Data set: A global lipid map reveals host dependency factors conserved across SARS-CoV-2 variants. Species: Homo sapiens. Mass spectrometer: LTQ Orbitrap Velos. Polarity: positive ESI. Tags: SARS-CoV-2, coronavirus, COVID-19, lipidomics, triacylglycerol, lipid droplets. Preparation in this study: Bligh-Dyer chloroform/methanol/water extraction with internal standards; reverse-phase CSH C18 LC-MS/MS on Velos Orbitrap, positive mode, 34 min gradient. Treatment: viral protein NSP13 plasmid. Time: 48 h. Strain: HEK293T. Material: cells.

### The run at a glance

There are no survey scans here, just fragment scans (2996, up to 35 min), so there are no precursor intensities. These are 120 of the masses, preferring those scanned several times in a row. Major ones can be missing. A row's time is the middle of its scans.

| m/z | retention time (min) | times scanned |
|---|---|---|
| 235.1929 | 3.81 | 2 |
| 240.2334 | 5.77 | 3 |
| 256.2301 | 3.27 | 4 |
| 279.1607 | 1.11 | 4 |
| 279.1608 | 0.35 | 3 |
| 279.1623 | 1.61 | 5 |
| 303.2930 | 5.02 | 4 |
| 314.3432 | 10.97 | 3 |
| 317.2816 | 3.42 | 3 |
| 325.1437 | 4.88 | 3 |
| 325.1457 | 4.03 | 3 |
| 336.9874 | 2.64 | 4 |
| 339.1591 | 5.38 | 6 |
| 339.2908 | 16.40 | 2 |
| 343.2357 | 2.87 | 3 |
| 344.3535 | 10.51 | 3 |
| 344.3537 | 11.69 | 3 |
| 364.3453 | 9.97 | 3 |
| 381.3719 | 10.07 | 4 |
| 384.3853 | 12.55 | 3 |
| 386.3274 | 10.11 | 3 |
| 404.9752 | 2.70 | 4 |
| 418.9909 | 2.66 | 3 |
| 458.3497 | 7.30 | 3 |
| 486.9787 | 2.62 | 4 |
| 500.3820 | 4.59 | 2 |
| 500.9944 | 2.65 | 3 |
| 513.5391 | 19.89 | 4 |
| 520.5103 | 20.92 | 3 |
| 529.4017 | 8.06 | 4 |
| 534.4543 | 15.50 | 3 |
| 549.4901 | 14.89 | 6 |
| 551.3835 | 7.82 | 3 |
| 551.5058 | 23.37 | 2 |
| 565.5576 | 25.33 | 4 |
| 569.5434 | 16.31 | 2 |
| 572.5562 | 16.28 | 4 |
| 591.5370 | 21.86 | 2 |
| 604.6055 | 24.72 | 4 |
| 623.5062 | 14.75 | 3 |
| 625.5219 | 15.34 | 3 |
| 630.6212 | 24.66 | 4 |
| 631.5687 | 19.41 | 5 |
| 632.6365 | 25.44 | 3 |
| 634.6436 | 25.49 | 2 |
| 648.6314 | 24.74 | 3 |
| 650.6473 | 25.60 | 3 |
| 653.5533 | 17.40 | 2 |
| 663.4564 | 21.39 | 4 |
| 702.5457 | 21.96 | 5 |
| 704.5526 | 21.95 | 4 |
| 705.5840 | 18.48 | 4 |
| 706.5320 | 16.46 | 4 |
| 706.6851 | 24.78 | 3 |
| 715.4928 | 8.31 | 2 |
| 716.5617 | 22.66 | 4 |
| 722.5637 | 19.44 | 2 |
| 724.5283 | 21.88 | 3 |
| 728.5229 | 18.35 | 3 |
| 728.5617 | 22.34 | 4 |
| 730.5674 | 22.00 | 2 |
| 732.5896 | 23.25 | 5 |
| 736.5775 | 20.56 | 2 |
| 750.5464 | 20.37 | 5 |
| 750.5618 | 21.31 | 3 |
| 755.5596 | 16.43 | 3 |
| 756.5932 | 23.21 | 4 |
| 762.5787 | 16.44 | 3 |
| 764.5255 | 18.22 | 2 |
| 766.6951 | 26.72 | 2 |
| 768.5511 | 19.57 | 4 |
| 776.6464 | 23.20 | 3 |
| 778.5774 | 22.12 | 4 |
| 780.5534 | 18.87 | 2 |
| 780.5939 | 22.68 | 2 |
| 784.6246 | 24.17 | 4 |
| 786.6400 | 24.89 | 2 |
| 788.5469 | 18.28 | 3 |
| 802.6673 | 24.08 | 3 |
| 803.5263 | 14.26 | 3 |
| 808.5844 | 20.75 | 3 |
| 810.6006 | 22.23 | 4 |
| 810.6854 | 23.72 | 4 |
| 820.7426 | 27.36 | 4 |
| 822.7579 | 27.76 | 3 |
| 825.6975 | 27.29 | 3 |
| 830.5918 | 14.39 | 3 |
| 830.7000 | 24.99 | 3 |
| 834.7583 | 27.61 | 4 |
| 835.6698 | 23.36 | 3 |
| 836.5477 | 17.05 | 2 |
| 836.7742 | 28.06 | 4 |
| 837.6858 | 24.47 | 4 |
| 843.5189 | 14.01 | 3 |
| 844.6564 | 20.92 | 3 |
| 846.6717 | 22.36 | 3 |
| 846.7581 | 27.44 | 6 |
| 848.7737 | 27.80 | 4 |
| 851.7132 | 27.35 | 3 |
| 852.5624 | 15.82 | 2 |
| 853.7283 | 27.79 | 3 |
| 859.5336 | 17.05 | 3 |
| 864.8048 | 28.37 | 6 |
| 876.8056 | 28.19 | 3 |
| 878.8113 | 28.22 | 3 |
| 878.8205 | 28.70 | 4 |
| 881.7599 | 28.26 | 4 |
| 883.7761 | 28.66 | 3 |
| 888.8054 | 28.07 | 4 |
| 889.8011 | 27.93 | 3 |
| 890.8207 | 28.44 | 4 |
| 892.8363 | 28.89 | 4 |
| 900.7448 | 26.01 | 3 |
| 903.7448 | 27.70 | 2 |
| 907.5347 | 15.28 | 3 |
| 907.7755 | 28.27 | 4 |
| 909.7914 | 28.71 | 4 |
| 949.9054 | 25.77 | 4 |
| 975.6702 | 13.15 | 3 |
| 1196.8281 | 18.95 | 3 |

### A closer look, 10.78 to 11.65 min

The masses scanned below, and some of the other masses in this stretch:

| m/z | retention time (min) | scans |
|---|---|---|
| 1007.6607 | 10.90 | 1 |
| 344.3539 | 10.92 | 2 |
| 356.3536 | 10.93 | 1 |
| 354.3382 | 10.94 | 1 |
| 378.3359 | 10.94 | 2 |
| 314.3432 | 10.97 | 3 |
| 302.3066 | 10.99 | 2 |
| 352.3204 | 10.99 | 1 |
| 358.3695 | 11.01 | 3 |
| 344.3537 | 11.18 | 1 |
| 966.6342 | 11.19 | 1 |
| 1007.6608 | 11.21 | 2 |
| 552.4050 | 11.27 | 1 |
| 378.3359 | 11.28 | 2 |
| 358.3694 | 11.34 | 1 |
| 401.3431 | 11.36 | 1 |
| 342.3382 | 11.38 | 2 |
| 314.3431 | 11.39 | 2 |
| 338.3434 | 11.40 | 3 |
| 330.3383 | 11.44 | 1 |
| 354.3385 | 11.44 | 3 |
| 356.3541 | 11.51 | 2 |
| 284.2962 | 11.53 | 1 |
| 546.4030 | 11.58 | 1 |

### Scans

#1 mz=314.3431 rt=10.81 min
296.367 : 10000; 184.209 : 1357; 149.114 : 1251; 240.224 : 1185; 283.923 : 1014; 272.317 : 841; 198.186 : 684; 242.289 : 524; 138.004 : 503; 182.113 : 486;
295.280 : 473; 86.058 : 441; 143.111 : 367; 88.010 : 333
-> Tentative composition C20H44NO+. This scan alone may not settle the call. Much of the strong signal is not assigned to this ion.

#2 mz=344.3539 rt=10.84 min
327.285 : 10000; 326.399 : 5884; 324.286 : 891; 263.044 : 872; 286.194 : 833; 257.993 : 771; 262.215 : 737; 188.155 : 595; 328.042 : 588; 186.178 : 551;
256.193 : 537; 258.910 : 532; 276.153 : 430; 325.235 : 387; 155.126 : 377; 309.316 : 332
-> Tentative composition C21H46NO2+. Much of the strong signal is not assigned to this ion.

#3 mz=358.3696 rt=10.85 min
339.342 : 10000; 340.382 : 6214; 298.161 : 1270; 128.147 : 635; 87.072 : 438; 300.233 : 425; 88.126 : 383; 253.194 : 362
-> Tentative composition C22H48NO2+.

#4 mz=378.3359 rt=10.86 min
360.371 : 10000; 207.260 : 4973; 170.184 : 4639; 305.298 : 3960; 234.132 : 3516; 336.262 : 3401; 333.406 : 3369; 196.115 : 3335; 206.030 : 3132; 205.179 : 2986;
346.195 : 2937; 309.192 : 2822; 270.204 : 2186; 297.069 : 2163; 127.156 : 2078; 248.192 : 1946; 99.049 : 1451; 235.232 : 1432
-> Tentative composition C22H45NNaO2+. This ion alone may not settle the call. Much of the strong signal is not assigned to this ion.

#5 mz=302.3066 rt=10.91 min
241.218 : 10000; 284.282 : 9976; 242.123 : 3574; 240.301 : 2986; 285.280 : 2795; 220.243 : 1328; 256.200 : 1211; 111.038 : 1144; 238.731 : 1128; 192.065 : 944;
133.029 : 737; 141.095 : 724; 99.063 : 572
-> The ion is C18H40NO2+. Much of the strong signal is not assigned to this ion.

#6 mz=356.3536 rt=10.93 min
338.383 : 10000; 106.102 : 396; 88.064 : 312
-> Tentative composition C22H46NO2+. Much of the strong signal is not assigned to this ion.

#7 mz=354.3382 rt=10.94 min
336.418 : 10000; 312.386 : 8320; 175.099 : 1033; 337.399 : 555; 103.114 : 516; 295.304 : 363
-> The ion is C22H44NO2+. This scan alone may not settle the call. Much of the strong signal is not assigned to this ion.

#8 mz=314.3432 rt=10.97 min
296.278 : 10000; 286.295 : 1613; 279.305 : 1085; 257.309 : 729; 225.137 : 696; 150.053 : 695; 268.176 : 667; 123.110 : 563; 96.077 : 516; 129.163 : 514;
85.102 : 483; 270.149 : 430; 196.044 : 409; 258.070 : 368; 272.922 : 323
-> Tentative composition C20H44NO+. Much of the strong signal is not assigned to this ion.

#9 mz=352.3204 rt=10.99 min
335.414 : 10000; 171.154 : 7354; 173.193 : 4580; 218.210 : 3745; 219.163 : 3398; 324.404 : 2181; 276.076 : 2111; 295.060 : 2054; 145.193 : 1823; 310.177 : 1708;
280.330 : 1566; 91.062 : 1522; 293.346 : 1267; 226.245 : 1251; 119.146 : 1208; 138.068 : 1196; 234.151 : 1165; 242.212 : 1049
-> Tentative composition C20H43NNaO2+. This ion alone may not settle the call. Much of the strong signal is not assigned to this ion.

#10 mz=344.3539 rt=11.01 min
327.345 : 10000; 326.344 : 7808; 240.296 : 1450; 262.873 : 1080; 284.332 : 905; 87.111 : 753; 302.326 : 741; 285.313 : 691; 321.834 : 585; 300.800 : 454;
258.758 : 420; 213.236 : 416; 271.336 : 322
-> Tentative composition C21H46NO2+. Much of the strong signal is not assigned to this ion.

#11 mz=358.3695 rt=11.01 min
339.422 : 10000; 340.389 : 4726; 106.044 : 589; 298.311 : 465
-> The ion is C22H48NO2+.

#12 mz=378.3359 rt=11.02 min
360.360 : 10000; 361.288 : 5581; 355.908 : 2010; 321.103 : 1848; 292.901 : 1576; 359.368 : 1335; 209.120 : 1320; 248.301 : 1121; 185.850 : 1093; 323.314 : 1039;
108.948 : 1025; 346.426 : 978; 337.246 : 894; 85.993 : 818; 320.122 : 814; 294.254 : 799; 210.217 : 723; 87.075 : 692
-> The ion is C22H45NNaO2+. This ion alone may not settle the call. Much of the strong signal is not assigned to this ion.

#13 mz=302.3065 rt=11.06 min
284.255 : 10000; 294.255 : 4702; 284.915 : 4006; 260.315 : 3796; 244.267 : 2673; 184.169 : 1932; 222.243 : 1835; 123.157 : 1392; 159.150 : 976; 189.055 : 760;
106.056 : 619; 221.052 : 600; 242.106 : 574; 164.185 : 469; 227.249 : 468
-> The ion is C18H40NO2+. Much of the strong signal is not assigned to this ion.

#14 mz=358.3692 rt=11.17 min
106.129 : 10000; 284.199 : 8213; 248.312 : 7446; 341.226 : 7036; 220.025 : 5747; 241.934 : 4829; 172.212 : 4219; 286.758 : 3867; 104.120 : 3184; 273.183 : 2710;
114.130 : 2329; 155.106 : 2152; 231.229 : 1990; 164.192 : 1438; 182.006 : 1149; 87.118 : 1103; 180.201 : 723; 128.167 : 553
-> Tentative composition C22H48NO2+. Much of the strong signal is not assigned to this ion.

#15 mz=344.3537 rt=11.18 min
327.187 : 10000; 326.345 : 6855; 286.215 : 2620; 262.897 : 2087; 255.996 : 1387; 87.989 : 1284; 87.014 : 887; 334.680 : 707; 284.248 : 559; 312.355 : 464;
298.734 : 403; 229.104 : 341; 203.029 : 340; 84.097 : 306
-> Tentative composition C21H46NO2+. Much of the strong signal is not assigned to this ion.

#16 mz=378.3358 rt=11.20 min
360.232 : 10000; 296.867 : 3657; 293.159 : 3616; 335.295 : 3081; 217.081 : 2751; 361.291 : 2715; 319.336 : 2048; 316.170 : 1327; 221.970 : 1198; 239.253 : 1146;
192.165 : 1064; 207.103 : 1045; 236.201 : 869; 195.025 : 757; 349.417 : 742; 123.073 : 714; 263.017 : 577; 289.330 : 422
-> The ion is C22H45NNaO2+. This ion alone may not settle the call. Much of the strong signal is not assigned to this ion.

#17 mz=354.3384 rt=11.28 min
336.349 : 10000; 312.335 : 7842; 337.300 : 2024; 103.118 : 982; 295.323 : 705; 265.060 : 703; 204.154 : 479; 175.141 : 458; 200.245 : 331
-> Tentative composition C22H44NO2+. Much of the strong signal is not assigned to this ion.

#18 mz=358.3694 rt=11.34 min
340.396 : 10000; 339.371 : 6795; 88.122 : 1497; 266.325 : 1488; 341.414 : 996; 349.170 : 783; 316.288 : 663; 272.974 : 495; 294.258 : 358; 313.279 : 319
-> Tentative composition C22H48NO2+. This scan alone may not settle the call.

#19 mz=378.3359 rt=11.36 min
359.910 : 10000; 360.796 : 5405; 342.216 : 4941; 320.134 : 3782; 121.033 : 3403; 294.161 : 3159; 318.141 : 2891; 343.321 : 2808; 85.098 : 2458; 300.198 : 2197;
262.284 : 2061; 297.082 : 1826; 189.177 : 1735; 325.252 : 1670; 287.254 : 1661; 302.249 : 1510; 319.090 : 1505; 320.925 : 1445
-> Tentative composition C22H45NNaO2+. This ion alone may not settle the call. Much of the strong signal is not assigned to this ion.

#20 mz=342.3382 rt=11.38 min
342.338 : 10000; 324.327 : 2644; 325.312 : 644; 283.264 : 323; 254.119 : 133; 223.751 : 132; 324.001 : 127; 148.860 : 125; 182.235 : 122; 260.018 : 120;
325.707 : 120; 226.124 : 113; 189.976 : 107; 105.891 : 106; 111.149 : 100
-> Tentative composition C21H44NO2+. This scan alone may not settle the call. Estimated probability 0.79.
Annotated peaks: 283.264: C18H35O2+ (loss of C3H9N) | 324.327: C21H42NO+ (loss of H2O) | 325.312: C21H41O2+ (loss of NH3) | 342.338: precursor

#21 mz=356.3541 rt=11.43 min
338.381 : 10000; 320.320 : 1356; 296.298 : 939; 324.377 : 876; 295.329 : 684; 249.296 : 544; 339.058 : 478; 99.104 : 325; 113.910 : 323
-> Tentative composition C22H46NO2+. Much of the strong signal is not assigned to this ion.

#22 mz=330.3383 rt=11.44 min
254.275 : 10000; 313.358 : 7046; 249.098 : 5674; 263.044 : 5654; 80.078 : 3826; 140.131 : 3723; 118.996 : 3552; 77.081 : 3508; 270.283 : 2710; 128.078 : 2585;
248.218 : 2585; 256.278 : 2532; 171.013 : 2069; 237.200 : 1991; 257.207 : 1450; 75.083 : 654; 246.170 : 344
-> Tentative composition C20H44NO2+. Much of the strong signal is not assigned to this ion.

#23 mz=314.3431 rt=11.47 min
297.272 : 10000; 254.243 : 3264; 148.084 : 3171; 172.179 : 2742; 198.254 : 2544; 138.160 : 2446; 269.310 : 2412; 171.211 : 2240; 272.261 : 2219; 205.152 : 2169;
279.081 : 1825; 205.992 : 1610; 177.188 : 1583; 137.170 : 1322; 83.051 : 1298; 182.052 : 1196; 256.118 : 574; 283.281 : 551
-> Tentative composition C20H44NO+. This scan alone may not settle the call. Much of the strong signal is not assigned to this ion.

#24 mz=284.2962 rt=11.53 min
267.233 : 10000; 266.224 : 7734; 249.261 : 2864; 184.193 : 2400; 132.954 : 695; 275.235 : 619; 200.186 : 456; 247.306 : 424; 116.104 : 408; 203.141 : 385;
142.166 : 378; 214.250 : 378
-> Tentative composition C18H38NO+. Much of the strong signal is not assigned to this ion.

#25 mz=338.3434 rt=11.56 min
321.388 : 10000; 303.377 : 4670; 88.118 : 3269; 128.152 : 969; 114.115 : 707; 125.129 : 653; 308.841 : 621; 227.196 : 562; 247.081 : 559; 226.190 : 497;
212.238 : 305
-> Tentative composition C22H44NO+. This scan alone may not settle the call. Much of the strong signal is not assigned to this ion.

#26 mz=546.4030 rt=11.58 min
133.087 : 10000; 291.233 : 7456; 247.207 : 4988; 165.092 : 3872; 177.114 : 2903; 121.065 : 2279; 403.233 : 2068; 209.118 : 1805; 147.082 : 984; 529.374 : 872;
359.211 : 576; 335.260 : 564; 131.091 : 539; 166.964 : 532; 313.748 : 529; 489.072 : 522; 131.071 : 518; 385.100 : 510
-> Tentatively CCCCCCCCCc1ccc(OCCOCCOCCOCCOCCOCCOCCO)cc1 or a related isomer (C29H52O8, [M+NH4]+). Estimated probability 0.51.
Chance of each structure for C29H52O8 [M+NH4]+: CCCCCCCCCc1ccc(OCCOCCOCCOCCOCCOCCOCCO)cc1 (21%) | CCCCCCC(C)(C)c1ccc(OCCOCCOCCOCCOCCOCCOCCO)cc1 (17%) | none of these (62%)
Annotated peaks: 121.065: C8H9O+ | 131.071: C6H11O3+ | 147.082: C10H11O+ | 165.092: C10H13O2+ | 209.118: C12H17O3+ | 247.207: C17H27O+ | 291.233: C19H31O2+ | 529.374: C29H53O8+ (loss of NH3)

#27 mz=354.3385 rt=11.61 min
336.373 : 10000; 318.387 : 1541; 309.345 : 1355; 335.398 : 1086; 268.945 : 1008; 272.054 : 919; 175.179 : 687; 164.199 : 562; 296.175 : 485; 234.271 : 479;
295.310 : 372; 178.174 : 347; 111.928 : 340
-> Tentative composition C22H44NO2+. This scan alone may not settle the call. Much of the strong signal is not assigned to this ion.

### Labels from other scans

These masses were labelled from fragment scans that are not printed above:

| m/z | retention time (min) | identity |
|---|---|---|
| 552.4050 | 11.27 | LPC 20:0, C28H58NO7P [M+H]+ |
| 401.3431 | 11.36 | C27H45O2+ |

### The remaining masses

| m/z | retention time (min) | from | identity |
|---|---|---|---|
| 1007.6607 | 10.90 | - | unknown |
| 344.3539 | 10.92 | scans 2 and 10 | tentatively C21H46NO2+ (the spectrum may be mixed) |
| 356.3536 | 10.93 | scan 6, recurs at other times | tentatively C22H46NO2+ (the spectrum may be mixed) (perhaps background, or a peak's tail) |
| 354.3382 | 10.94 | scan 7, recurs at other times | probably C22H44NO2+ (the spectrum may be mixed) (perhaps background, or a peak's tail) |
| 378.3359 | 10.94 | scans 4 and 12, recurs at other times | tentatively C22H45NNaO2+ (the spectrum may be mixed) (perhaps background, or a peak's tail) |
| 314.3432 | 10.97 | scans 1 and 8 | tentatively C20H44NO+ (the spectrum may be mixed) |
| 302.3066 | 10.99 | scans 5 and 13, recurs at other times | probably C18H40NO2+ (the spectrum may be mixed) (perhaps background, or a peak's tail) |
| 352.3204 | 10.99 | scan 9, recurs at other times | tentatively C20H43NNaO2+ (the spectrum may be mixed) (perhaps background, or a peak's tail) |
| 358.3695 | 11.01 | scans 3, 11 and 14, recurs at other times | tentatively C22H48NO2+ (perhaps background, or a peak's tail) |
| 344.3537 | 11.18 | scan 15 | tentatively C21H46NO2+ (the spectrum may be mixed) |
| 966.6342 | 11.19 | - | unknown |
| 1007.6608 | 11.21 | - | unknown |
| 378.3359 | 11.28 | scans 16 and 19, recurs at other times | probably C22H45NNaO2+ (the spectrum may be mixed) (perhaps background, or a peak's tail) |
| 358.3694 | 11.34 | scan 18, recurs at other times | tentatively C22H48NO2+ (perhaps background, or a peak's tail) |
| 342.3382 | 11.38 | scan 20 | tentatively C21H44NO2+ |
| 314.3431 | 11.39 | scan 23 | tentatively C20H44NO+ (the spectrum may be mixed) |
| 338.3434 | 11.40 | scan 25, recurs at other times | tentatively C22H44NO+ (the spectrum may be mixed) (perhaps background, or a peak's tail) |
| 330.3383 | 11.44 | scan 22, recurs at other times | tentatively C20H44NO2+ (the spectrum may be mixed) (perhaps background, or a peak's tail) |
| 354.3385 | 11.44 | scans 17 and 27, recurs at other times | tentatively C22H44NO2+ (the spectrum may be mixed) (perhaps background, or a peak's tail) |
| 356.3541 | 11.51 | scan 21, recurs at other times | tentatively C22H46NO2+ (the spectrum may be mixed) (perhaps background, or a peak's tail) |
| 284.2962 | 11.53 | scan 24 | tentatively C18H38NO+ (the spectrum may be mixed) |
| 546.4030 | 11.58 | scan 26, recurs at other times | tentatively CCCCCCCCCc1ccc(OCCOCCOCCOCCOCCOCCOCCO)cc1 or an isomer, C29H52O8 [M+NH4]+, usually a lab contaminant (perhaps background, or a peak's tail) |